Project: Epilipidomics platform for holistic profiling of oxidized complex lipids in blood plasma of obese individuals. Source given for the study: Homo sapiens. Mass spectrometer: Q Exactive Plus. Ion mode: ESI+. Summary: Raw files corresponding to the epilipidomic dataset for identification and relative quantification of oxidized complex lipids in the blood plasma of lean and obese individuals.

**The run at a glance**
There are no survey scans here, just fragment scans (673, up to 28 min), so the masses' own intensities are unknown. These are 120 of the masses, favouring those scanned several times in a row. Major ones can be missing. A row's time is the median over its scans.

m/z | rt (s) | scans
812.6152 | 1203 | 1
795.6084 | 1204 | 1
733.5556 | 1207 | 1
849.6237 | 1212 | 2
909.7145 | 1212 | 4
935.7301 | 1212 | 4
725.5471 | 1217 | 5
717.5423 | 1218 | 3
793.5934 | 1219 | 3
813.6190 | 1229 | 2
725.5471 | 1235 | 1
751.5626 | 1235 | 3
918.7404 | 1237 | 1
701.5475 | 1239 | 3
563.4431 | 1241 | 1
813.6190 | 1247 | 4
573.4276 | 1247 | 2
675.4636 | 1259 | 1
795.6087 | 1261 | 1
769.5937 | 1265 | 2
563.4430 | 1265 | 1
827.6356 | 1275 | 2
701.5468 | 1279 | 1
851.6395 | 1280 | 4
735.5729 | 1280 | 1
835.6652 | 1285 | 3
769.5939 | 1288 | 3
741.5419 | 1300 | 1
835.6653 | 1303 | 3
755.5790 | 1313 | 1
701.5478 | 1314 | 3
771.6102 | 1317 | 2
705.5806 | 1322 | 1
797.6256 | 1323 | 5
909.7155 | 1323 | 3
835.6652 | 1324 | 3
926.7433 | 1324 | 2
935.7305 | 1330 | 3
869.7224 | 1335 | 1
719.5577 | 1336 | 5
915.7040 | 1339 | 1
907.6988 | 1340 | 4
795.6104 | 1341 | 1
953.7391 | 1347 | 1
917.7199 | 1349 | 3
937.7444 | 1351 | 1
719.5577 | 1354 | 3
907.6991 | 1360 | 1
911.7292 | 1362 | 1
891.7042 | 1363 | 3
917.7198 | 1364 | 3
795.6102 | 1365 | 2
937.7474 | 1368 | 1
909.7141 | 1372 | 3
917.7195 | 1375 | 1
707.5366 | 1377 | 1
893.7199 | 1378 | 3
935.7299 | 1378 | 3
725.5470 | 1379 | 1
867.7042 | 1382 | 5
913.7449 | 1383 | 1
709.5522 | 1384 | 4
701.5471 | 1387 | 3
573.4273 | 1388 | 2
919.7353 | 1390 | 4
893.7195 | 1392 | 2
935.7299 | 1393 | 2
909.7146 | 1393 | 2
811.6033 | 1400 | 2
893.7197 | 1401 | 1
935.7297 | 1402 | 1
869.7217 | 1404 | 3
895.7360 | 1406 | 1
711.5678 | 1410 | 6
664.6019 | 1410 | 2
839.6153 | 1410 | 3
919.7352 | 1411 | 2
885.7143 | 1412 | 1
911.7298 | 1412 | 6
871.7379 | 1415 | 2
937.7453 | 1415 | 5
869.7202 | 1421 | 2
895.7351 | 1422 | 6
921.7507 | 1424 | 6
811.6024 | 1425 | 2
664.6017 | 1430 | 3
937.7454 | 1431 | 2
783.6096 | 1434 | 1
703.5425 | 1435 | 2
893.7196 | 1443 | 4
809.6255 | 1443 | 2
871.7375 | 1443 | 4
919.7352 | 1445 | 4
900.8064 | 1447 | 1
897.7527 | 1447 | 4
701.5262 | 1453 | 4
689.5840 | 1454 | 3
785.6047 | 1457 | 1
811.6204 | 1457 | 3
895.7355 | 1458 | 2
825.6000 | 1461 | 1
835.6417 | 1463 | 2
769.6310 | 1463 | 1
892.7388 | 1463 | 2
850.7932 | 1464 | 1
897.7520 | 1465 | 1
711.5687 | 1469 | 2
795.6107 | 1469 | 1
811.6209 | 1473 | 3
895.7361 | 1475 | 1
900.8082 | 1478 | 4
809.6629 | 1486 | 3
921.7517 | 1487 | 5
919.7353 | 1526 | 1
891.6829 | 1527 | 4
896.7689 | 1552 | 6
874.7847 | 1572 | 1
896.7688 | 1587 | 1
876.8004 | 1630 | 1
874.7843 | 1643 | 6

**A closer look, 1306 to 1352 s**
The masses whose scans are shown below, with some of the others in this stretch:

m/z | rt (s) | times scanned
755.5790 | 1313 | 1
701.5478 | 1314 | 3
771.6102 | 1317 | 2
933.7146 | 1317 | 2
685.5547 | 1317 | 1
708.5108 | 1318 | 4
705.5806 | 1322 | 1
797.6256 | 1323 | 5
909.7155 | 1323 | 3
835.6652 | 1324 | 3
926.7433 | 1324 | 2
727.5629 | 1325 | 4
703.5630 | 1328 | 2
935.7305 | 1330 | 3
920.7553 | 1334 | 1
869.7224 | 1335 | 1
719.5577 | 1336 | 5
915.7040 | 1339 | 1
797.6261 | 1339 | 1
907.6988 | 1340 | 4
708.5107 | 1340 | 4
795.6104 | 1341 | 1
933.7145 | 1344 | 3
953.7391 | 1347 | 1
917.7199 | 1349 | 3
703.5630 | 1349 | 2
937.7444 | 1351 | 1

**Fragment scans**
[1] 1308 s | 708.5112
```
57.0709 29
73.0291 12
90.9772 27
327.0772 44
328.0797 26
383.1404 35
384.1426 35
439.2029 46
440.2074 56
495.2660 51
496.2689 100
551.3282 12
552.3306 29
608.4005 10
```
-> Small ions: 73.0291 C3H5O2+. No confident formula. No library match.

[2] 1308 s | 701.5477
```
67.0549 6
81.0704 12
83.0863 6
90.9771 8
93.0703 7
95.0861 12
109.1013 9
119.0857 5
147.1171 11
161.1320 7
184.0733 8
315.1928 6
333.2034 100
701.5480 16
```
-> Ion formula probably C45H74NaO4+.

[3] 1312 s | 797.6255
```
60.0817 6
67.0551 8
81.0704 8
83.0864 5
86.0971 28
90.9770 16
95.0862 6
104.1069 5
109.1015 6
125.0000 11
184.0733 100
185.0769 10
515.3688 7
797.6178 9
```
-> Small ions: 109.1015 C8H13+, 104.1069 C5H14NO+, 95.0862 C7H11+, 86.0971 C5H12N+, 81.0704 C6H9+. No confident formula. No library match.

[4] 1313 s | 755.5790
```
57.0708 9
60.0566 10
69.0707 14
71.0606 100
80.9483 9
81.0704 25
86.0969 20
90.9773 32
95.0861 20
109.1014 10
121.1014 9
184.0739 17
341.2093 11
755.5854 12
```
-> Small ions: 109.1014 C8H13+, 95.0861 C7H11+, 86.0969 C5H12N+, 81.0704 C6H9+, 71.0606 C3H7N2+. No confident formula. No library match.

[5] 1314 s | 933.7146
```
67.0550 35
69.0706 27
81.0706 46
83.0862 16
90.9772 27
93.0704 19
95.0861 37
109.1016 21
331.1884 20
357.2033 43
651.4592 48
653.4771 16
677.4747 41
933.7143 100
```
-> Small ions: 109.1016 C8H13+, 95.0861 C7H11+, 93.0704 C7H9+, 83.0862 C6H11+, 81.0706 C6H9+, 69.0706 C5H9+, 67.0550 C5H7+. No confident formula. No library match.

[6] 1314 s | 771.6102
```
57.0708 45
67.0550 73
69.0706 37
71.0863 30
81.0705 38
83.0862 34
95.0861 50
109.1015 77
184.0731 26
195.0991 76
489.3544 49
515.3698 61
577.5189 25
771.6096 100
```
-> Small ions: 109.1015 C8H13+, 95.0861 C7H11+, 83.0862 C6H11+, 81.0705 C6H9+, 71.0863 C5H11+, 69.0706 C5H9+, 67.0550 C5H7+. No confident formula. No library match.

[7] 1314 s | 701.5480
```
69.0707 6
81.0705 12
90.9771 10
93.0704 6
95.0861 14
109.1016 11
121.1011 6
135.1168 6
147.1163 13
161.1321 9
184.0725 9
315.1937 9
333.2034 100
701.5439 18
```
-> Ion formula probably C45H74NaO4+.

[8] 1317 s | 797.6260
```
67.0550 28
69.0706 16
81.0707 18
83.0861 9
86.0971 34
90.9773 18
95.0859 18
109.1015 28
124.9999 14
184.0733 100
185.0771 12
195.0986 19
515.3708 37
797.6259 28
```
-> Small ions: 109.1015 C8H13+, 95.0859 C7H11+, 86.0971 C5H12N+, 83.0861 C6H11+, 81.0707 C6H9+, 69.0706 C5H9+. No confident formula. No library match.

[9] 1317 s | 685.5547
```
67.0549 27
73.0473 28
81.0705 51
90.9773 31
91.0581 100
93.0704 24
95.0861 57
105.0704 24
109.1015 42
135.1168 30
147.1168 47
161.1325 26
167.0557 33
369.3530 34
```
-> Small ions: 109.1015 C8H13+, 105.0704 C8H9+, 95.0861 C7H11+, 93.0704 C7H9+, 81.0705 C6H9+, 67.0549 C5H7+. No confident formula. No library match.

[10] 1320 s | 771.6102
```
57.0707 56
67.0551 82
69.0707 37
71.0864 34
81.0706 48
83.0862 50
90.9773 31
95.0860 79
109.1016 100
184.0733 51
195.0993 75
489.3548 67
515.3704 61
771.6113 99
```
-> Small ions: 109.1016 C8H13+, 95.0860 C7H11+, 83.0862 C6H11+, 81.0706 C6H9+. No confident formula. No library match.

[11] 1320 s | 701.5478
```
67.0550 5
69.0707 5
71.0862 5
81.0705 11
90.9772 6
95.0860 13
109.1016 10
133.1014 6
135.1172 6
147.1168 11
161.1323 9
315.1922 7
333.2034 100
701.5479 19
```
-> Ion formula probably C45H74NaO4+.

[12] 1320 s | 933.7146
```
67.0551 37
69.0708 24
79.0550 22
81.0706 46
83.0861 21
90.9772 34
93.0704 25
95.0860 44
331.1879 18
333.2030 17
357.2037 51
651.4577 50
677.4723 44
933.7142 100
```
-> Small ions: 95.0860 C7H11+, 93.0704 C7H9+, 83.0861 C6H11+, 81.0706 C6H9+, 79.0550 C6H7+. No confident formula. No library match.

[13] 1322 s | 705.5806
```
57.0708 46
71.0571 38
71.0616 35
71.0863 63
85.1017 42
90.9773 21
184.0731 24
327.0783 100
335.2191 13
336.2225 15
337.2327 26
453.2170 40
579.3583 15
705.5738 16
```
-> Small ions: 85.1017 C6H13+, 71.0863 C5H11+. No confident formula. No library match.

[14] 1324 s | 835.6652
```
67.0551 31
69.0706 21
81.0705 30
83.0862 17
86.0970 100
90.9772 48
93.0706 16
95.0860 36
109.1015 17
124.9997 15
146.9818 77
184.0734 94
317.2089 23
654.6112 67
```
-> Ion formula probably C47H93N2NaO6P+. The call may need more than this one scan.
Fragment ions: 67.0551 = C5H7+; 69.0706 = C5H9+; 81.0705 = C6H9+; 83.0862 = C6H11+; 86.0970 = C5H12N+; 93.0706 = C7H9+; 95.0860 = C7H11+; 109.1015 = C8H13+; 146.9818 = C2H5NaO4P+

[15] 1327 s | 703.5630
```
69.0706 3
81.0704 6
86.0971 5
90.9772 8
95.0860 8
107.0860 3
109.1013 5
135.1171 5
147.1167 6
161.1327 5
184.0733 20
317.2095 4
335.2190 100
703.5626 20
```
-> Ion formula probably C45H76NaO4+.

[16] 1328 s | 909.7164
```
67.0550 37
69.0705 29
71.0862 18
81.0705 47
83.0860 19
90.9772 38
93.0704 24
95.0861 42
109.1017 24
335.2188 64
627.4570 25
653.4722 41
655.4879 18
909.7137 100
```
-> Small ions: 109.1017 C8H13+, 95.0861 C7H11+, 93.0704 C7H9+, 83.0860 C6H11+, 81.0705 C6H9+, 71.0862 C5H11+, 69.0705 C5H9+, 67.0550 C5H7+. No confident formula. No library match.

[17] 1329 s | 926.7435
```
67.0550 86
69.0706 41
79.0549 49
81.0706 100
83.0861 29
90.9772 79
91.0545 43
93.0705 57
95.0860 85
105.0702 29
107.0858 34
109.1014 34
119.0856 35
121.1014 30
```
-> Ion formula probably C57H100NO8+.
Fragment ions: 67.0550 = C5H7+; 69.0706 = C5H9+; 79.0549 = C6H7+; 81.0706 = C6H9+; 83.0861 = C6H11+; 91.0545 = C7H7+; 93.0705 = C7H9+; 95.0860 = C7H11+; 105.0702 = C8H9+; 107.0858 = C8H11+; 109.1014 = C8H13+; 119.0856 = C9H11+

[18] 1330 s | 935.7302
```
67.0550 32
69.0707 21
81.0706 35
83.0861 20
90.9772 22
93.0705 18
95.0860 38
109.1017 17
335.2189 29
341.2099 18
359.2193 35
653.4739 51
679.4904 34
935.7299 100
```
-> Small ions: 109.1017 C8H13+, 95.0860 C7H11+, 93.0705 C7H9+, 83.0861 C6H11+, 81.0706 C6H9+, 67.0550 C5H7+. No confident formula. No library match.

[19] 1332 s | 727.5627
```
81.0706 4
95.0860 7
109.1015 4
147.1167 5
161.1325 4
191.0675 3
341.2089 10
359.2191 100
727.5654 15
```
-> Ion formula probably C47H76NaO4+.

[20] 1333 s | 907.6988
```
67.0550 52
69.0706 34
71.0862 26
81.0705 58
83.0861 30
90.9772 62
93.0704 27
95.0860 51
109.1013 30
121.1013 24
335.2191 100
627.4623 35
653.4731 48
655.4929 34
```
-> Small ions: 109.1013 C8H13+, 95.0860 C7H11+, 93.0704 C7H9+, 83.0861 C6H11+, 81.0705 C6H9+, 71.0862 C5H11+, 69.0706 C5H9+. No confident formula. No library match.

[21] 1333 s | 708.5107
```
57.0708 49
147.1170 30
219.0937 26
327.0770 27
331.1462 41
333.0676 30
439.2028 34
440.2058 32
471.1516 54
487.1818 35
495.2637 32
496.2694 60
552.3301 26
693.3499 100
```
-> No confident formula. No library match.

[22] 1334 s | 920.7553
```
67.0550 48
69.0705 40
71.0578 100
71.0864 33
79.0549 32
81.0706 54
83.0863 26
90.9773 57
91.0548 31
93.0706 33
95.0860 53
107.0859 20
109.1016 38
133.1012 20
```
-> Small ions: 109.1016 C8H13+, 107.0859 C8H11+, 95.0860 C7H11+, 93.0706 C7H9+, 91.0548 C7H7+, 83.0863 C6H11+, 81.0706 C6H9+, 79.0549 C6H7+, 69.0705 C5H9+. Possible markers: 91.0548 (benzyl or tropylium). No confident formula. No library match.

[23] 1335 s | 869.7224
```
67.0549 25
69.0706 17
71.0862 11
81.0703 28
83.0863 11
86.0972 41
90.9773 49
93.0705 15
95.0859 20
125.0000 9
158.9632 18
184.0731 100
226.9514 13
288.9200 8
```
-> Small ions: 95.0859 C7H11+, 93.0705 C7H9+, 86.0972 C5H12N+, 83.0863 C6H11+, 81.0703 C6H9+, 71.0862 C5H11+, 69.0706 C5H9+, 67.0549 C5H7+. No confident formula. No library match.

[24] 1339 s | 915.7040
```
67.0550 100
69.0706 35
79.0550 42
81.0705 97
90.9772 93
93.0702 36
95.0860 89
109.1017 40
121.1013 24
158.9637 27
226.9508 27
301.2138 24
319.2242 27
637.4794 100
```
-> Small ions: 109.1017 C8H13+, 95.0860 C7H11+, 93.0702 C7H9+, 81.0705 C6H9+, 79.0550 C6H7+, 69.0706 C5H9+, 67.0550 C5H7+. No confident formula. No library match.

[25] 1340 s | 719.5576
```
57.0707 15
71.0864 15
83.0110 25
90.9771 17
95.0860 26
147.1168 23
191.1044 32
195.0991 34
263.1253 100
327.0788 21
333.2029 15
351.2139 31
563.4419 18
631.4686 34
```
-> Ion formula probably C45H76NaO5+.
Fragment ions: 57.0707 = C4H9+; 71.0864 = C5H11+; 83.0110 = C2H4NaO2+; 95.0860 = C7H11+; 191.1044 = C10H16NaO2+; 195.0991 = C9H16NaO3+

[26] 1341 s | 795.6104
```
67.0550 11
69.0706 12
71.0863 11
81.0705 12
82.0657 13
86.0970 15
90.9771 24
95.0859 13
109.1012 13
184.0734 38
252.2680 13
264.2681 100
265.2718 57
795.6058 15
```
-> Small ions: 109.1012 C8H13+, 95.0859 C7H11+, 86.0970 C5H12N+, 82.0657 C5H8N+, 81.0705 C6H9+, 71.0863 C5H11+, 69.0706 C5H9+, 67.0550 C5H7+. No confident formula. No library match.

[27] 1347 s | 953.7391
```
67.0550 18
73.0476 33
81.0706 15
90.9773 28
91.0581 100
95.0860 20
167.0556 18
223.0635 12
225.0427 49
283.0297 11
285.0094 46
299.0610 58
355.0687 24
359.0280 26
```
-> Small ions: 95.0860 C7H11+, 81.0706 C6H9+, 67.0550 C5H7+. No confident formula. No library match.

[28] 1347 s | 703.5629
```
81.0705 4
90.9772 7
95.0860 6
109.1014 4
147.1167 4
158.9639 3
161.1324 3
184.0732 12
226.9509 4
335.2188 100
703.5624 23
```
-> Ion formula probably C45H76NaO4+.

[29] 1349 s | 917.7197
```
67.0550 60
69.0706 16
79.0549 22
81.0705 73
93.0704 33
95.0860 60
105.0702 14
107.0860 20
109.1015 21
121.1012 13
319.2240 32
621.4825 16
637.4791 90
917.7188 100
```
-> Ion formula probably C57H98NaO7+.
Fragment ions: 67.0550 = C5H7+; 69.0706 = C5H9+; 79.0549 = C6H7+; 81.0705 = C6H9+; 93.0704 = C7H9+; 95.0860 = C7H11+; 105.0702 = C8H9+; 107.0860 = C8H11+; 109.1015 = C8H13+; 917.7188 = C57H98NaO7+ (precursor)

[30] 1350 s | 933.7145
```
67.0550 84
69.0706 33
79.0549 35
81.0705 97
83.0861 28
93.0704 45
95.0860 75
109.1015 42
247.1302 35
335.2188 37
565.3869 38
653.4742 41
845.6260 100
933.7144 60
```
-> Small ions: 109.1015 C8H13+, 95.0860 C7H11+, 93.0704 C7H9+, 83.0861 C6H11+, 81.0705 C6H9+, 79.0549 C6H7+, 69.0706 C5H9+. No confident formula. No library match.

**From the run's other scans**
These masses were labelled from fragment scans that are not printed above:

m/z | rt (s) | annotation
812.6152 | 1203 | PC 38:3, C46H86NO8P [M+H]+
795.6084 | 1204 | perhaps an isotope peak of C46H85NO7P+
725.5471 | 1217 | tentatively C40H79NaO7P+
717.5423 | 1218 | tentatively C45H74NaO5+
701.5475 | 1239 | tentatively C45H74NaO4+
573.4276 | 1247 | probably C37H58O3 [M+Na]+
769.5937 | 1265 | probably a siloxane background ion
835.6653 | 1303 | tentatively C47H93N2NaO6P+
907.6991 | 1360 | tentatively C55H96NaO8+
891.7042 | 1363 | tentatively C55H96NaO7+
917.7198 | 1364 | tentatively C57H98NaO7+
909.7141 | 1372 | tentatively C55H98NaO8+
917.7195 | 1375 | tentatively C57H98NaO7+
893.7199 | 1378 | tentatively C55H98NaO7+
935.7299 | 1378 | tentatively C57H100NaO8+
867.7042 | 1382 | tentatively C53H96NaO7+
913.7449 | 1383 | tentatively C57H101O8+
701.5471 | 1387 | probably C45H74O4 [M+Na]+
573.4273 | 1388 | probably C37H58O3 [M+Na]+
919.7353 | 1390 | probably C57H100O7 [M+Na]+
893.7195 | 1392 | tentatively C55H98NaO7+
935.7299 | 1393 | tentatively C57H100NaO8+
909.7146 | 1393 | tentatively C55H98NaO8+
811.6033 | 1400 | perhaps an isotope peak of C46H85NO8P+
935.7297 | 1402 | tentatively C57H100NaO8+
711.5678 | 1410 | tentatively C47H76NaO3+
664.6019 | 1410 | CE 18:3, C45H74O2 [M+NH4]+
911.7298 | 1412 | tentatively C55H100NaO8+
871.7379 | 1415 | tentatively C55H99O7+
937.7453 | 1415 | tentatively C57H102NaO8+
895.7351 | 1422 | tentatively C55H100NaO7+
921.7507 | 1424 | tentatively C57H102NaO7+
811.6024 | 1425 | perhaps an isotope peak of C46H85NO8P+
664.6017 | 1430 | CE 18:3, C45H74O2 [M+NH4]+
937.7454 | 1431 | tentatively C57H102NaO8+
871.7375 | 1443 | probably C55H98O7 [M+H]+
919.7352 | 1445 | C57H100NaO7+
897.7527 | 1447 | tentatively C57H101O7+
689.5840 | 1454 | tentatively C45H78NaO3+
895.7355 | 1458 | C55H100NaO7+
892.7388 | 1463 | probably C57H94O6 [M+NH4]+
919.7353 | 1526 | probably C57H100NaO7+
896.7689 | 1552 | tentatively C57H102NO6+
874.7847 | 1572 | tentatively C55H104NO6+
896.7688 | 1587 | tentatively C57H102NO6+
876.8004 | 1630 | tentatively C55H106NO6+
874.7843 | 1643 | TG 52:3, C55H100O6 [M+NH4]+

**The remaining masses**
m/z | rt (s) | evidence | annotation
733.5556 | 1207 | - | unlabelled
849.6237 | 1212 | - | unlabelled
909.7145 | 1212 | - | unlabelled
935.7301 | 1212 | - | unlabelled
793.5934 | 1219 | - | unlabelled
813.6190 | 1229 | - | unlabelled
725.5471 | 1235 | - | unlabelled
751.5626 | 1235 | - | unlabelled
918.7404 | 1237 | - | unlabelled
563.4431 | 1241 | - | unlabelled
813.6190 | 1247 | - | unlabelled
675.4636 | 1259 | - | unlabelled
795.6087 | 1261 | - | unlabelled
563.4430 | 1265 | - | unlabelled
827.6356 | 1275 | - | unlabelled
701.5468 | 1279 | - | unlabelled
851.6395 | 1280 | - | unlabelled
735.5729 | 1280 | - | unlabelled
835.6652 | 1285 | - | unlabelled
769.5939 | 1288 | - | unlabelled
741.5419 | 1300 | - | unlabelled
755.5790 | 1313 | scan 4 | unlabelled
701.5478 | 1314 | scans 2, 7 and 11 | tentatively C45H74NaO4+
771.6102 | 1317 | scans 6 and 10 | unlabelled
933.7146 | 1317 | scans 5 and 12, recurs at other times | unlabelled (perhaps background, or a peak's tail)
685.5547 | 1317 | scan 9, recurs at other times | unlabelled (perhaps background, or a peak's tail)
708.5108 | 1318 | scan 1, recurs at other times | unlabelled (perhaps background, or a peak's tail)
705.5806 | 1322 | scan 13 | unlabelled
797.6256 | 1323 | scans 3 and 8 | unlabelled
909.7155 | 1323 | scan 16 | unlabelled
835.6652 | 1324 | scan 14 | tentatively C47H93N2NaO6P+
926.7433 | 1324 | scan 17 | tentatively C57H100NO8+
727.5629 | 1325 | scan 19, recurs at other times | tentatively C47H76NaO4+ (perhaps background, or a peak's tail)
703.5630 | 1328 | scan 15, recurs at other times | tentatively C45H76NaO4+ (perhaps background, or a peak's tail)
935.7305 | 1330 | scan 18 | unlabelled
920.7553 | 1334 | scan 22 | unlabelled
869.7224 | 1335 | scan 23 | unlabelled
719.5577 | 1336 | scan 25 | tentatively C45H76NaO5+
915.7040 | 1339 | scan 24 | unlabelled
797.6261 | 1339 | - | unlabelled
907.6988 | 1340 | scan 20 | unlabelled
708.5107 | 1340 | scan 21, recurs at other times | unlabelled (perhaps background, or a peak's tail)
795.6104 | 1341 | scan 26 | unlabelled
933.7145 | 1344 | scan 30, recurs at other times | unlabelled (perhaps background, or a peak's tail)
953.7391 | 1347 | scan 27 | unlabelled
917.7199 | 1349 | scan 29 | tentatively C57H98NaO7+
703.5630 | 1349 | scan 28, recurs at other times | tentatively C45H76NaO4+ (perhaps background, or a peak's tail)
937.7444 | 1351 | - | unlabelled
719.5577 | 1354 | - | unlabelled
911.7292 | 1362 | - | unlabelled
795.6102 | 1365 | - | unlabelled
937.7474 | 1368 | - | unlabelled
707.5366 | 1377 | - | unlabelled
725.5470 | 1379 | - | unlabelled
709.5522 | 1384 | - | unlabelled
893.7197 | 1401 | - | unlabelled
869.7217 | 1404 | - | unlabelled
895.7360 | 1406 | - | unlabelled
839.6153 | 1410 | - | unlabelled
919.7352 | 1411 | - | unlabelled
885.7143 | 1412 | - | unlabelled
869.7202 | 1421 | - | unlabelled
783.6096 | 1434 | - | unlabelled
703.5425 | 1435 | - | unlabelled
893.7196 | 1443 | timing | probably [M+Na]+ of the molecule that gives 871.7375 (C55H98O7)
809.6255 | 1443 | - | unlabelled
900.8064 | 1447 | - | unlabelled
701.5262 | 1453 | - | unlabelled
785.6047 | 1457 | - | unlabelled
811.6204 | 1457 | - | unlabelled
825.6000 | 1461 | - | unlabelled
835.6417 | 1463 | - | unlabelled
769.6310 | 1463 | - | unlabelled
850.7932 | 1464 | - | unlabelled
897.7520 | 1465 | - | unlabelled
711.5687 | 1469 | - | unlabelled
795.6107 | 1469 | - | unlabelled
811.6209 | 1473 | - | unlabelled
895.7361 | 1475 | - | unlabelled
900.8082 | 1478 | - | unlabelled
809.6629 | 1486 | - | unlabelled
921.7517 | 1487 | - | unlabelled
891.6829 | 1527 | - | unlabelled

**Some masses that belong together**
- At 1443 s, 2 masses probably come from one molecule, C55H98O7: 871.7375 [M+H]+ and 893.7196 [M+Na]+.